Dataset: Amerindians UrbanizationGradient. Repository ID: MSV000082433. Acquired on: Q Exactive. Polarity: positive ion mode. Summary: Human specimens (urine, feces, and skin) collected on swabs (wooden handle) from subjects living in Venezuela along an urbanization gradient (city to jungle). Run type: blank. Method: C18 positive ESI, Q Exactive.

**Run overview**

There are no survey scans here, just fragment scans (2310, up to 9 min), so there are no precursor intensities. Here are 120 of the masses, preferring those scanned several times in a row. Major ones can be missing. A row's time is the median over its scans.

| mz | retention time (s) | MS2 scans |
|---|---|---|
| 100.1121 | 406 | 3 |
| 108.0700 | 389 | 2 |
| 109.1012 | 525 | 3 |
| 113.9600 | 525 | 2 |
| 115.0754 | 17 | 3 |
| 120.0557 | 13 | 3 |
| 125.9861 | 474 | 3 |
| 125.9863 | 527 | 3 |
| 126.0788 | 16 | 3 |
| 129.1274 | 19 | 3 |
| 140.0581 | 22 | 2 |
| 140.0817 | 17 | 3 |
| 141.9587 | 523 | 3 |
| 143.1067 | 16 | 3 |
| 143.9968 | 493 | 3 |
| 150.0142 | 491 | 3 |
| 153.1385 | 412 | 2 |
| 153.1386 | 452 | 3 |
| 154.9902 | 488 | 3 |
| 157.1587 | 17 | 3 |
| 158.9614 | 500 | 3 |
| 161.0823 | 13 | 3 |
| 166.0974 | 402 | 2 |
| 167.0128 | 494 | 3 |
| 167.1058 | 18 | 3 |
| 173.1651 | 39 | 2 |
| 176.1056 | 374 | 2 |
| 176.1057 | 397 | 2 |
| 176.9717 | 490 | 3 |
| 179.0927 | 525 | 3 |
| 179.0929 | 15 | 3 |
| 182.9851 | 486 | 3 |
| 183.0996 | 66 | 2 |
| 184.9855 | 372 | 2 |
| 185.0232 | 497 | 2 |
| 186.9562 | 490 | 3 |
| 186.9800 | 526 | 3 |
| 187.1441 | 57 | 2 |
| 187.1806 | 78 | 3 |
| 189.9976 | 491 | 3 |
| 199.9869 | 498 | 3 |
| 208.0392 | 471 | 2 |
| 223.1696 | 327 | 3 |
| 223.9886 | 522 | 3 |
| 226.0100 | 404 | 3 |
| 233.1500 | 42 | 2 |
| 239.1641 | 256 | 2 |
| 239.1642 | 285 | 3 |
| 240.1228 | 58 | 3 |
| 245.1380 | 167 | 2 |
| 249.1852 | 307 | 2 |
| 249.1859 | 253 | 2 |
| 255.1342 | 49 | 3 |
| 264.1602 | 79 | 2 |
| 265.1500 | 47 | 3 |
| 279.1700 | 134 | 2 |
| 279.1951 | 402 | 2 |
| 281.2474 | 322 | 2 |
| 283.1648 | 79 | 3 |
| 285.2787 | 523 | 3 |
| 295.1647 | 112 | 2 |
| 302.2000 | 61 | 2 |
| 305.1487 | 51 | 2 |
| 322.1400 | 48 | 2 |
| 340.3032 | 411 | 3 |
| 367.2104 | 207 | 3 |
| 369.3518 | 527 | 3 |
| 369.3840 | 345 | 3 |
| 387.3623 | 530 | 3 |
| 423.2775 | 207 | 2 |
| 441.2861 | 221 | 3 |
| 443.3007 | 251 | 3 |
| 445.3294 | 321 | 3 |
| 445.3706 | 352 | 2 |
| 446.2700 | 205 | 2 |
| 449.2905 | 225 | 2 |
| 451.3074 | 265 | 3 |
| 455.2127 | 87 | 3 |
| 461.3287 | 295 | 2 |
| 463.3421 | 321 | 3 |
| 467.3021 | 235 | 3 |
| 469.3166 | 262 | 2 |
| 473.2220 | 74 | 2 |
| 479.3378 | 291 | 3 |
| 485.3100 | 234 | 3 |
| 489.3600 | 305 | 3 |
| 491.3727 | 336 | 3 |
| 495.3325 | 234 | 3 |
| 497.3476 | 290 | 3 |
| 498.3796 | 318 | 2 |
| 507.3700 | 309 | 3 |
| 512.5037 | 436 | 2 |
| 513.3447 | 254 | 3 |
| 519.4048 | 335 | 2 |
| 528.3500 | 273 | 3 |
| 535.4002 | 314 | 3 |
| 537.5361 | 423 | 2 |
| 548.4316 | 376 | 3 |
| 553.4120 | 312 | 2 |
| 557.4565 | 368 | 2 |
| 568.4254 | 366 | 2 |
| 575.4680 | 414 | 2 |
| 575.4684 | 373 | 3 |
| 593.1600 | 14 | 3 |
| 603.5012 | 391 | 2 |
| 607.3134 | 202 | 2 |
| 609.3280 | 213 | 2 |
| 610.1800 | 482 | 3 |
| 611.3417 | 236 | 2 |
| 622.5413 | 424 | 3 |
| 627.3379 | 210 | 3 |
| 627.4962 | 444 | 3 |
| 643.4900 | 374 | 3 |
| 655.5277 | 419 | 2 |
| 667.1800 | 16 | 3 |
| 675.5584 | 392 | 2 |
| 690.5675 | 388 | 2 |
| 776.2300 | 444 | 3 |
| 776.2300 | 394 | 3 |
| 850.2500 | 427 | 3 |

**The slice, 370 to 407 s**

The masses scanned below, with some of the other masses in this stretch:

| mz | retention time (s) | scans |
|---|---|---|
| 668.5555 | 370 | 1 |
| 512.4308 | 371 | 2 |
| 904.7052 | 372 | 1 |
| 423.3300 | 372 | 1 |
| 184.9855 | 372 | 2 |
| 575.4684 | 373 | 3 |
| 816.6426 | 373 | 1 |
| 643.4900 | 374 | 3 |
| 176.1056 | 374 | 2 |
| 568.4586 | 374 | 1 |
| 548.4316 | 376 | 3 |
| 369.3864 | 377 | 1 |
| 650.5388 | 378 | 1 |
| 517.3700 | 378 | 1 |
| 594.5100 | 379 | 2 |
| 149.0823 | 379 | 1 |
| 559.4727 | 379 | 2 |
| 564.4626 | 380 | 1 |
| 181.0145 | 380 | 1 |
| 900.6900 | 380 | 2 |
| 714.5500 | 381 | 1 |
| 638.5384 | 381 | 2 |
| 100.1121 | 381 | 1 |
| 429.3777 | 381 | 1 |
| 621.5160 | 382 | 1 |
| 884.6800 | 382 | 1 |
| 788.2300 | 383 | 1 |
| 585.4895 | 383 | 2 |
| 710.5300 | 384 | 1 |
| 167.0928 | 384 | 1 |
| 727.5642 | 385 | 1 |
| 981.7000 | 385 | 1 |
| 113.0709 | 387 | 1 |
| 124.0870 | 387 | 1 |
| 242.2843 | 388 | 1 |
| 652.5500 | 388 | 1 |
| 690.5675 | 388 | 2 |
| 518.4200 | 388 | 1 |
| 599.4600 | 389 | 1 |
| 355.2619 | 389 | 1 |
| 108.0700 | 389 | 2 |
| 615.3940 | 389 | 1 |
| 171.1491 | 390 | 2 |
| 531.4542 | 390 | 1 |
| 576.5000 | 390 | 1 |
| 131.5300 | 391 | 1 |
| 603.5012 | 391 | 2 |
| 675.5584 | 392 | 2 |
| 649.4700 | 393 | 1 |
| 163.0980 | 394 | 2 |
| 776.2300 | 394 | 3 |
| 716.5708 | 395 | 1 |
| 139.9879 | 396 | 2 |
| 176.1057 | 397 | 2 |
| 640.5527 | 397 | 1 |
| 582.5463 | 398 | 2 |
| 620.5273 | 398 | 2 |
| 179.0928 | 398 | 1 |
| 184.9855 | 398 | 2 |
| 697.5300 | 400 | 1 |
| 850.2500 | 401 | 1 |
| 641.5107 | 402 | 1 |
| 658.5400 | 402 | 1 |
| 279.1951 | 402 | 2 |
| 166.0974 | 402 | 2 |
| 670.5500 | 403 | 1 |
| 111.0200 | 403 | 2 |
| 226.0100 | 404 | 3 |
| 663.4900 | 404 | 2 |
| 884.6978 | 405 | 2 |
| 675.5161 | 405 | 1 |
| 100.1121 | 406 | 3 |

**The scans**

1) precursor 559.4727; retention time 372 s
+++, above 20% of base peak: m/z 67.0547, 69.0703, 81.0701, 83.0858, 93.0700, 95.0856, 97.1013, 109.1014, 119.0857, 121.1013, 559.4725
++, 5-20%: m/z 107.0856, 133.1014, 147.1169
Tentative composition C36H63O4+. This ion alone may not settle the call.
Assigned peaks:
  559.4725: precursor
  147.1169: C11H15+
  119.0857: C9H11+
  109.1014: C8H13+
  107.0856: C8H11+
  97.1013: C7H13+
  95.0856: C7H11+
  93.0700: C7H9+
  83.0858: C6H11+
  81.0701: C6H9+
  69.0703: C5H9+
  67.0547: C5H7+

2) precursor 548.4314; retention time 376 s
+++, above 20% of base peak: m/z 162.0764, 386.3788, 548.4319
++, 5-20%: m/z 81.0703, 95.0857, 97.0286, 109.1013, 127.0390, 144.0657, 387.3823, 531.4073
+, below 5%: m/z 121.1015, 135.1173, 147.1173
Tentative composition C33H58NO5+.
Assigned peaks:
  548.4319: precursor
  531.4073: C33H55O5+ (NH3 lost)
  386.3788: C27H48N+ (C6H10O5 lost)
  162.0764: C6H12NO4+
  147.1173: C11H15+
  144.0657: C6H10NO3+
  135.1173: C10H15+
  127.0390: C6H7O3+
  109.1013: C8H13+
  97.0286: C5H5O2+
  95.0857: C7H11+
  81.0703: C6H9+

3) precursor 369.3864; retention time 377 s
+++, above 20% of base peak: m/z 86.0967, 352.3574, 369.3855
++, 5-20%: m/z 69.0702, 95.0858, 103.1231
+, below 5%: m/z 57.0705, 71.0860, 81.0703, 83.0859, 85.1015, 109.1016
C23H49N2O+; most likely C23H48N2O as [M+H]+. No structure assigned.
Assigned peaks:
  369.3855: precursor
  352.3574: C23H46NO+ (NH3 lost)
  103.1231: C5H15N2+
  95.0858: C7H11+
  86.0967: C5H12N+
  83.0859: C6H11+
  81.0703: C6H9+
  71.0860: C5H11+
  69.0702: C5H9+
  57.0705: C4H9+
Candidates for C23H48N2O [M+H]+, with the chance of each:
  N-(5-aminopentyl)octadecanamide, CCCCCCCCCCCCCCCCCC(=O)NCCCCCN (in silico): 0.12
  something else: 0.88

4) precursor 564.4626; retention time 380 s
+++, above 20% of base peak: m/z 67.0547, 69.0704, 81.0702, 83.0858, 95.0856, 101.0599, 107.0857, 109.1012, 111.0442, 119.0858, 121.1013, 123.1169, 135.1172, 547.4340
Best formula C34H58O5 as [M+NH4]+; not identified further.
Assigned peaks:
  547.4340: C34H59O5+ (NH3 lost)
  135.1172: C10H15+
  123.1169: C9H15+
  119.0858: C9H11+
  111.0442: C6H7O2+
  109.1012: C8H13+
  107.0857: C8H11+
  101.0599: C5H9O2+
  95.0856: C7H11+
  83.0858: C6H11+
  81.0702: C6H9+
  69.0704: C5H9+
  67.0547: C5H7+

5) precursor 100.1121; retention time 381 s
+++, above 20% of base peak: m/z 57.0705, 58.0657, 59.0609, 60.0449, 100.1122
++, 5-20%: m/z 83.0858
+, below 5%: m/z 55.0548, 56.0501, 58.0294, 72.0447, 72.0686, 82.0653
C6H14N+; most likely C6H13N as [M+H]+. No structure assigned.
Assigned peaks:
  100.1122: precursor
  83.0858: C6H11+ (NH3 lost)
  58.0657: C3H8N+ (C3H6 lost)
  57.0705: C4H9+ (C2H5N lost)
  55.0548: C4H7+ (C2H7N lost)

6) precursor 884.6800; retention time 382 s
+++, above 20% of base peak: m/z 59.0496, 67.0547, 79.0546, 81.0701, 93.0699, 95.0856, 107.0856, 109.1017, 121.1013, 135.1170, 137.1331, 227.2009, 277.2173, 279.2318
Low-mass fragments fit 137.1331 C10H17+, 135.1170 C10H15+, 109.1017 C8H13+, 107.0856 C8H11+, 95.0856 C7H11+, 93.0699 C7H9+, 81.0701 C6H9+, 79.0546 C6H7+, 67.0547 C5H7+, 59.0496 C3H7O+.

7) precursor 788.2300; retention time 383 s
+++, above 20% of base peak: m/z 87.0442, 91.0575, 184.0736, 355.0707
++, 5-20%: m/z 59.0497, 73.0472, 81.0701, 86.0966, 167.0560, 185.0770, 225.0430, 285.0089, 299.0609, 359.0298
Low-mass fragments fit 87.0442 C4H7O2+, 86.0966 C5H12N+, 81.0701 C6H9+, 59.0497 C3H7O+.

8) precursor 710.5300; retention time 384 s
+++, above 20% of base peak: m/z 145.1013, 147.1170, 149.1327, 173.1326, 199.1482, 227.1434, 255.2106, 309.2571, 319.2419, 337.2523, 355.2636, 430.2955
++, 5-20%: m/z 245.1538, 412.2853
C44H72NO6+; most likely C44H71NO6 as [M+H]+. No structure assigned. Class: Steroids and steroid derivatives.
Assigned peaks:
  430.2955: C26H40NO4+
  412.2853: C26H38NO3+
  355.2636: C24H35O2+
  337.2523: C24H33O+
  319.2419: C24H31+
  309.2571: C23H33+
  255.2106: C19H27+
  245.1538: C16H21O2+
  227.1434: C16H19O+
  199.1482: C15H19+
  173.1326: C13H17+
  149.1327: C11H17+
  147.1170: C11H15+
  145.1013: C11H13+
Candidates for C44H71NO6 [M+H]+, with the chance of each:
  CCCCCC=CCC=CCCCCCCCC(=O)OC1CCC2(C)C(CCC3C2CC(=O)C2(C)C(C(C)CCC(=O)NCC(=O)O)CCC32)C1 (in silico): 0.20
  something else: 0.80

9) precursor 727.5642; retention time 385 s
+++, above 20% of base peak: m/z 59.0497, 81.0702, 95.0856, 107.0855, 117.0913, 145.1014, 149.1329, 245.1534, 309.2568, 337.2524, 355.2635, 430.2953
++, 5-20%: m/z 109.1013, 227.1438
C44H75N2O6+; most likely C44H71NO6 as [M+NH4]+. No structure assigned.
Assigned peaks:
  430.2953: C26H40NO4+
  355.2635: C24H35O2+
  337.2524: C24H33O+
  309.2568: C23H33+
  245.1534: C16H21O2+
  227.1438: C16H19O+
  149.1329: C11H17+
  145.1014: C11H13+
  117.0913: C6H13O2+
  109.1013: C8H13+
  107.0855: C8H11+
  95.0856: C7H11+
  81.0702: C6H9+
  59.0497: C3H7O+

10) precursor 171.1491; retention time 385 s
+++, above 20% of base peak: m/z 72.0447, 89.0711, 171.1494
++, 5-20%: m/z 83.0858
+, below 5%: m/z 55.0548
C9H19N2O+; most likely C9H18N2O as [M+H]+. No structure assigned.
Assigned peaks:
  171.1494: precursor
  89.0711: C3H9N2O+ (C6H10 lost)
  83.0858: C6H11+ (C3H8N2O lost)
  72.0447: C3H6NO+ (C6H13N lost)
Candidates for C9H18N2O [M+H]+, with the chance of each:
  3-Cyclohexyl-1,1-dimethylurea, CN(C)C(=O)NC1CCCCC1: 0.28
  something else: 0.72

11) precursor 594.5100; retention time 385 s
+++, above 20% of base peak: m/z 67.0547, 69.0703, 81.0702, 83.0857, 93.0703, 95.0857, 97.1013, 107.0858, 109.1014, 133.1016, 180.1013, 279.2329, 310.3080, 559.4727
Composition C36H68NO5+; not identified further.
Assigned peaks:
  559.4727: C36H63O4+ (H2O + NH3 lost)
  279.2329: C18H31O2+
  180.1013: C10H14NO2+
  109.1014: C8H13+
  107.0858: C8H11+
  97.1013: C7H13+
  95.0857: C7H11+
  93.0703: C7H9+
  83.0857: C6H11+
  81.0702: C6H9+
  69.0703: C5H9+
  67.0547: C5H7+

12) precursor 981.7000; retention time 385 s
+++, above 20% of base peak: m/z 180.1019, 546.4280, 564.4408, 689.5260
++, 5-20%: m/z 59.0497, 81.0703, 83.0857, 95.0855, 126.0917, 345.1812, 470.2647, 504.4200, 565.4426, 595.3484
Low-mass fragments fit 95.0855 C7H11+, 83.0857 C6H11+, 81.0703 C6H9+, 59.0497 C3H7O+.

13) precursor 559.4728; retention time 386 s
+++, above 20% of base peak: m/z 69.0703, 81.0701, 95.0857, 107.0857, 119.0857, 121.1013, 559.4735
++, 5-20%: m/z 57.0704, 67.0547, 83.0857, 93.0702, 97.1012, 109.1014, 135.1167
Formula only (level 4): ion C36H63O4+; adduct uncertain.
Assigned peaks:
  559.4735: precursor
  135.1167: C10H15+
  119.0857: C9H11+
  109.1014: C8H13+
  107.0857: C8H11+
  97.1012: C7H13+
  95.0857: C7H11+
  93.0702: C7H9+
  83.0857: C6H11+
  81.0701: C6H9+
  69.0703: C5H9+
  67.0547: C5H7+
  57.0704: C4H9+

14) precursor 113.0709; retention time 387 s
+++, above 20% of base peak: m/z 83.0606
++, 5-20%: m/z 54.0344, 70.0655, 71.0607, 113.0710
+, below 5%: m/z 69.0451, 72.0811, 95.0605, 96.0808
C5H9N2O+; most likely C5H8N2O as [M+H]+. No structure assigned.
Assigned peaks:
  113.0710: precursor
  95.0605: C5H7N2+ (H2O lost)
  83.0606: C4H7N2+ (CH2O lost)
  71.0607: C3H7N2+ (C2H2O lost)
  70.0655: C4H8N+ (HNCO lost)
  54.0344: C3H4N+ (C2H5NO lost)

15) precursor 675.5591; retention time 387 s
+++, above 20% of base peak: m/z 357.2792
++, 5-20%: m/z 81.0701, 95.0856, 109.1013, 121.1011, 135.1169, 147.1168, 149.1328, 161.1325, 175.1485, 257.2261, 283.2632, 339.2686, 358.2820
Tentative composition C42H75O6+. A better scan would help confirm this.
Assigned peaks:
  357.2792: C24H37O2+
  339.2686: C24H35O+
  283.2632: C18H35O2+
  257.2261: C19H29+
  175.1485: C13H19+
  161.1325: C12H17+
  149.1328: C11H17+
  147.1168: C11H15+
  135.1169: C10H15+
  109.1013: C8H13+
  95.0856: C7H11+
  81.0701: C6H9+

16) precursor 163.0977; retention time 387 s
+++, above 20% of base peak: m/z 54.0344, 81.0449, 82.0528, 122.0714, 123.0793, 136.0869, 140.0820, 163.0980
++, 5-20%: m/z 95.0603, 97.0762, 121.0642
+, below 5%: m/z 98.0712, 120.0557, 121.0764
Composition C8H11N4+; not identified further.
Assigned peaks:
  163.0980: precursor
  136.0869: C7H10N3+ (HCN lost)
  123.0793: C6H9N3+•
  122.0714: C6H8N3+ (C2H3N lost)
  121.0764: C7H9N2+ (CH2N2 lost)
  121.0642: C6H7N3+•
  97.0762: C5H9N2+ (C3H2N2 lost)
  95.0603: C5H7N2+ (C3H4N2 lost)
  81.0449: C4H5N2+ (C4H6N2 lost)
  54.0344: C3H4N+ (C5H7N3 lost)

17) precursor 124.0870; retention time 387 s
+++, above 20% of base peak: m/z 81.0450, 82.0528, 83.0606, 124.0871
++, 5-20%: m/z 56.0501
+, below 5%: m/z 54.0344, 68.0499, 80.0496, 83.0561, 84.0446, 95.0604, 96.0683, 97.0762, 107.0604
Composition C6H10N3+; not identified further.
Assigned peaks:
  124.0871: precursor
  107.0604: C6H7N2+ (NH3 lost)
  97.0762: C5H9N2+ (HCN lost)
  95.0604: C5H7N2+ (CH3N lost)
  83.0606: C4H7N2+ (C2H3N lost)
  81.0450: C4H5N2+ (C2H5N lost)
  68.0499: C4H6N+ (C2H4N2 lost)
  56.0501: C3H6N+ (C3H4N2 lost)
  54.0344: C3H4N+ (C3H6N2 lost)

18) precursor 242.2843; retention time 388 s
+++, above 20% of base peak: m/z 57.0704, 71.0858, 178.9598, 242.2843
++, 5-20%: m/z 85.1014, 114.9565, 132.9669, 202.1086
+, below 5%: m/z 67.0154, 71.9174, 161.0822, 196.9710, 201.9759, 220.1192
Composition C16H36N+; not identified further. Class: Organonitrogen compounds.
Assigned peaks:
  242.2843: precursor
  85.1014: C6H13+ (C10H23N lost)
  71.0858: C5H11+ (C11H25N lost)
  57.0704: C4H9+ (C12H27N lost)

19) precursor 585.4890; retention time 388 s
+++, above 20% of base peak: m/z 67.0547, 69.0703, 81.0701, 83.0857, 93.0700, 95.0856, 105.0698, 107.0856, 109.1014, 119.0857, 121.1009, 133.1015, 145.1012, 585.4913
Composition C38H65O4+; not identified further.
Assigned peaks:
  585.4913: precursor
  145.1012: C11H13+
  119.0857: C9H11+
  109.1014: C8H13+
  107.0856: C8H11+
  105.0698: C8H9+
  95.0856: C7H11+
  93.0700: C7H9+
  83.0857: C6H11+
  81.0701: C6H9+
  69.0703: C5H9+
  67.0547: C5H7+

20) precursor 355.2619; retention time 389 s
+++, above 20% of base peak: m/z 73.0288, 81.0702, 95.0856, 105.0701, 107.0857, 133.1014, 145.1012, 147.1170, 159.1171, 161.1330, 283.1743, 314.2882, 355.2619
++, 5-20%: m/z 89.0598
Composition C24H35O2+; not identified further.
Assigned peaks:
  355.2619: precursor
  161.1330: C12H17+ (C12H18O2 lost)
  159.1171: C12H15+ (C12H20O2 lost)
  147.1170: C11H15+
  145.1012: C11H13+
  107.0857: C8H11+
  105.0701: C8H9+
  95.0856: C7H11+
  81.0702: C6H9+
  73.0288: C3H5O2+
Candidates for C24H38O4 [M+H-2H2O]+, with the chance of each:
  Apocholic acid, CC(CCC(=O)O)C1CCC2=C3CCC4CC(O)CCC4(C)C3CC(O)C21C: 0.07
  3a,7k-chenodeoxy-cholic-acid, CC(CCC(=O)O)C1CCC2C3C(=O)CC4CC(O)CCC4(C)C3CCC12C: 0.04
  something else: 0.89

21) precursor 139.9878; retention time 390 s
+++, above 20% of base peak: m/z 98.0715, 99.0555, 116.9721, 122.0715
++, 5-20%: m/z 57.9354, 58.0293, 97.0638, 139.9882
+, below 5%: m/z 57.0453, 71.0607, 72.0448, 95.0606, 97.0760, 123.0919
Unassigned.

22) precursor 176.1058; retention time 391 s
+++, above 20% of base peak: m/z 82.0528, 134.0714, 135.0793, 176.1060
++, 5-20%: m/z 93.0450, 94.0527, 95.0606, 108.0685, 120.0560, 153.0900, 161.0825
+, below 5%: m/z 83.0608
Unassigned.

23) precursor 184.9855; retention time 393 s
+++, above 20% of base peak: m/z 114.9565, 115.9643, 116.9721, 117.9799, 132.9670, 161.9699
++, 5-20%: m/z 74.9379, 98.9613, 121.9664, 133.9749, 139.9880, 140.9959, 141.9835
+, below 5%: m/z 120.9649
Reads as inorganic or metal-containing ion.

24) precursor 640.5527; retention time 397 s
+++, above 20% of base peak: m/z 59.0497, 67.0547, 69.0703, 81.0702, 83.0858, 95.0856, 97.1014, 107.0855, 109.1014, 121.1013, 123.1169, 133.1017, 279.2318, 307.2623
Ranked ion formulas (unconfirmed): C38H74NO6+, score 0.58. If right, neutral C38H70O6, [M+NH4]+. If C38H74NO6+: peaks explained: 307.2623 C20H35O2+, 279.2318 C18H31O2+, 123.1169 C9H15+, 109.1014 C8H13+, 107.0855 C8H11+, 97.1014 C7H13+, 95.0856 C7H11+, 83.0858 C6H11+, 81.0702 C6H9+, 69.0703 C5H9+, 67.0547 C5H7+, 59.0497 C3H7O+.

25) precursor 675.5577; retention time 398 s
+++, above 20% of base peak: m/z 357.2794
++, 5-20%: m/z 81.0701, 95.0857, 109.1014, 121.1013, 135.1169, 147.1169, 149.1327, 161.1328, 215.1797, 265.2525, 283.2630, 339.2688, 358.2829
Composition C42H75O6+; not identified further.
Assigned peaks:
  357.2794: C24H37O2+
  339.2688: C24H35O+
  283.2630: C18H35O2+
  265.2525: C18H33O+
  215.1797: C16H23+
  161.1328: C12H17+
  149.1327: C11H17+
  147.1169: C11H15+
  135.1169: C10H15+
  109.1014: C8H13+
  95.0857: C7H11+
  81.0701: C6H9+

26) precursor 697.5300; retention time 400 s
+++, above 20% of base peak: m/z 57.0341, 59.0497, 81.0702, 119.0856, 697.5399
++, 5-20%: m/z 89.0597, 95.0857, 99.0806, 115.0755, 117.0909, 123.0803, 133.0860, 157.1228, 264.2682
Low-mass fragments fit 157.1228 C9H17O2+, 119.0856 C9H11+, 95.0857 C7H11+, 89.0597 C4H9O2+, 81.0702 C6H9+, 59.0497 C3H7O+, 57.0341 C3H5O+.

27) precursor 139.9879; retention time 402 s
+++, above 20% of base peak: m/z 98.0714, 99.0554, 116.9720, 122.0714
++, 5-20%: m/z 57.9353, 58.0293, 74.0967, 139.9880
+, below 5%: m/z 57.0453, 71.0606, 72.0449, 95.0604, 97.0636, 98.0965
Reads as inorganic or metal-containing ion. A better scan would help confirm this.

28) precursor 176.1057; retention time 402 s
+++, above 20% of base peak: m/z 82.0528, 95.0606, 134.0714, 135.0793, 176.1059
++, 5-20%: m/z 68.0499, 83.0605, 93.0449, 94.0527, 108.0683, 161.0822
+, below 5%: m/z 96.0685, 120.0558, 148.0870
Low-mass fragments fit 68.0499 C4H6N+.

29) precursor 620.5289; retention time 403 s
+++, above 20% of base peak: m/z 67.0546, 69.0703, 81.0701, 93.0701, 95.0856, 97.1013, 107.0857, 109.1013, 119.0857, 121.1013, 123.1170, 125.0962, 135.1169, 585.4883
Tentative composition C38H70NO5+.
Assigned peaks:
  585.4883: C38H65O4+ (H2O + NH3 lost)
  135.1169: C10H15+
  125.0962: C8H13O+
  123.1170: C9H15+
  119.0857: C9H11+
  109.1013: C8H13+
  107.0857: C8H11+
  97.1013: C7H13+
  95.0856: C7H11+
  93.0701: C7H9+
  81.0701: C6H9+
  69.0703: C5H9+
  67.0546: C5H7+

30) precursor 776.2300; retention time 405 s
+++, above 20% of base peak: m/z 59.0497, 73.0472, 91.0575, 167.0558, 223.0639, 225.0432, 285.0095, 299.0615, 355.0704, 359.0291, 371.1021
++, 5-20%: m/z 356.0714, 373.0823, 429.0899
Reads as siloxane background ion.

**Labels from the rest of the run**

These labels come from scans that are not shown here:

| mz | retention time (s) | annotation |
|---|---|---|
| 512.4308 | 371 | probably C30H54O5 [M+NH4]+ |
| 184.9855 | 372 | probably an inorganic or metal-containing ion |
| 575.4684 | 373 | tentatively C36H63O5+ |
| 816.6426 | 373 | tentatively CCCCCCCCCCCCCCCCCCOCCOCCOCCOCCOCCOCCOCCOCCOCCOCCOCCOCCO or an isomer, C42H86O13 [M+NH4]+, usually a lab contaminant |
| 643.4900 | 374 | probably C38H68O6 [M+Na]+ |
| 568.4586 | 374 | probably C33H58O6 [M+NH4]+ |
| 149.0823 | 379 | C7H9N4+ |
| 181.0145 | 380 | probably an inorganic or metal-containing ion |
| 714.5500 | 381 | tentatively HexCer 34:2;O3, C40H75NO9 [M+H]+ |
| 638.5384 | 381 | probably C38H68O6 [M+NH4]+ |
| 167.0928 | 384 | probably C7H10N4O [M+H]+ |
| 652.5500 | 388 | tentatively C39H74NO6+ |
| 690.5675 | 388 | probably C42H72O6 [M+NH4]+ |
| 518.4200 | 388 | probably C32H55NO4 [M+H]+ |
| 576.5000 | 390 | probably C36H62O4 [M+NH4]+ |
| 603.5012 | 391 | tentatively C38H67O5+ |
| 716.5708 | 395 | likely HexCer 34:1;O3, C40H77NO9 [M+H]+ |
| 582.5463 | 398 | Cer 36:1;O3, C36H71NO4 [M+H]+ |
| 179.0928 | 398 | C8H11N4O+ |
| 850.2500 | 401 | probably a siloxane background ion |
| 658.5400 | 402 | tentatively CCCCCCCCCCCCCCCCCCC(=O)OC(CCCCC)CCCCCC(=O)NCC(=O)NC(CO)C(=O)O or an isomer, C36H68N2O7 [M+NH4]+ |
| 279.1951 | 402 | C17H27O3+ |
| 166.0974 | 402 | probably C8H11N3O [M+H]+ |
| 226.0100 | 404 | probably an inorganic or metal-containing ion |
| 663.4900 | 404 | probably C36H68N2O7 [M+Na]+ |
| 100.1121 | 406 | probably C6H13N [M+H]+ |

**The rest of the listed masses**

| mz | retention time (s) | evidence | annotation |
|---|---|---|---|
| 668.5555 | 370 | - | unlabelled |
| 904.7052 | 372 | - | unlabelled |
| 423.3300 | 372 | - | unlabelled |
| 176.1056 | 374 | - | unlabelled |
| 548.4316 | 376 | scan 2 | tentatively C33H58NO5+ |
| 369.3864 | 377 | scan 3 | probably C23H48N2O [M+H]+ |
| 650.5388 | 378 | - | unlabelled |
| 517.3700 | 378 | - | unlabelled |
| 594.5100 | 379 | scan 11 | C36H68NO5+ |
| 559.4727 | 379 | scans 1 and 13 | tentatively C36H63O4+ |
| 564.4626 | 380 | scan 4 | probably C34H58O5 [M+NH4]+ |
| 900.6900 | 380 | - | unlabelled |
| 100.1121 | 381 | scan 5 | probably C6H13N [M+H]+ |
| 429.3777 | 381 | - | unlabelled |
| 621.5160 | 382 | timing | probably [M+H]+ of the molecule that gives 638.5384 (C38H68O6) |
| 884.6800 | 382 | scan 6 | unlabelled |
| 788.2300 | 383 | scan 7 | unlabelled |
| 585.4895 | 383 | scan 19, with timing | probably [M+H-2H2O]+ of the molecule that gives 638.5384 (C38H68O6) |
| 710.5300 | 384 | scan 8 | probably C44H71NO6 [M+H]+ |
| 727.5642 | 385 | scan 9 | probably C44H71NO6 [M+NH4]+ |
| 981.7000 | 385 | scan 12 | unlabelled |
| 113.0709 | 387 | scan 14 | probably C5H8N2O [M+H]+ |
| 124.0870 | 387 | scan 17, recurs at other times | C6H10N3+ (perhaps background, or a peak's tail) |
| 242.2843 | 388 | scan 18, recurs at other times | C16H36N+ (perhaps background, or a peak's tail) |
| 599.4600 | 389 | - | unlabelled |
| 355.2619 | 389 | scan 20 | C24H35O2+ |
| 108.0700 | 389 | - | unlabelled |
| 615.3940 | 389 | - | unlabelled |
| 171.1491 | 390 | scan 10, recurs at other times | probably C9H18N2O [M+H]+ (perhaps background, or a peak's tail) |
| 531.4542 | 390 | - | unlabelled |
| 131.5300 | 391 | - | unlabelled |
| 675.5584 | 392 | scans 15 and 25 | tentatively C42H75O6+ |
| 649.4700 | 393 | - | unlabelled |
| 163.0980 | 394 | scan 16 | C8H11N4+ |
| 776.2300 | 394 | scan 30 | probably a siloxane background ion |
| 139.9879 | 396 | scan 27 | probably an inorganic or metal-containing ion |
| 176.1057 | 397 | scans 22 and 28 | unlabelled |
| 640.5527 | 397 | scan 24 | unlabelled |
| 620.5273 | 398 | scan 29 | tentatively C38H70NO5+ |
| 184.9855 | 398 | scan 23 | probably an inorganic or metal-containing ion |
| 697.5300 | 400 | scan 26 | unlabelled |
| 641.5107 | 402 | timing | probably [M+H]+ of the molecule that gives 658.5400 (C36H68N2O7) |
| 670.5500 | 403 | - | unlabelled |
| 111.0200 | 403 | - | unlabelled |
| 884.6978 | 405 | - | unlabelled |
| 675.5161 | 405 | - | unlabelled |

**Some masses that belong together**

- At 381 s, 3 masses probably come from one molecule, C38H68O6: 638.5384 [M+NH4]+, 621.5160 [M+H]+ and 585.4895 [M+H-2H2O]+.
- At 402 s, 2 masses probably come from one molecule, tentatively CCCCCCCCCCCCCCCCCCC(=O)OC(CCCCC)CCCCCC(=O)NCC(=O)NC(CO)C(=O)O or an isomer (C36H68N2O7): 658.5400 [M+NH4]+ and 641.5107 [M+H]+.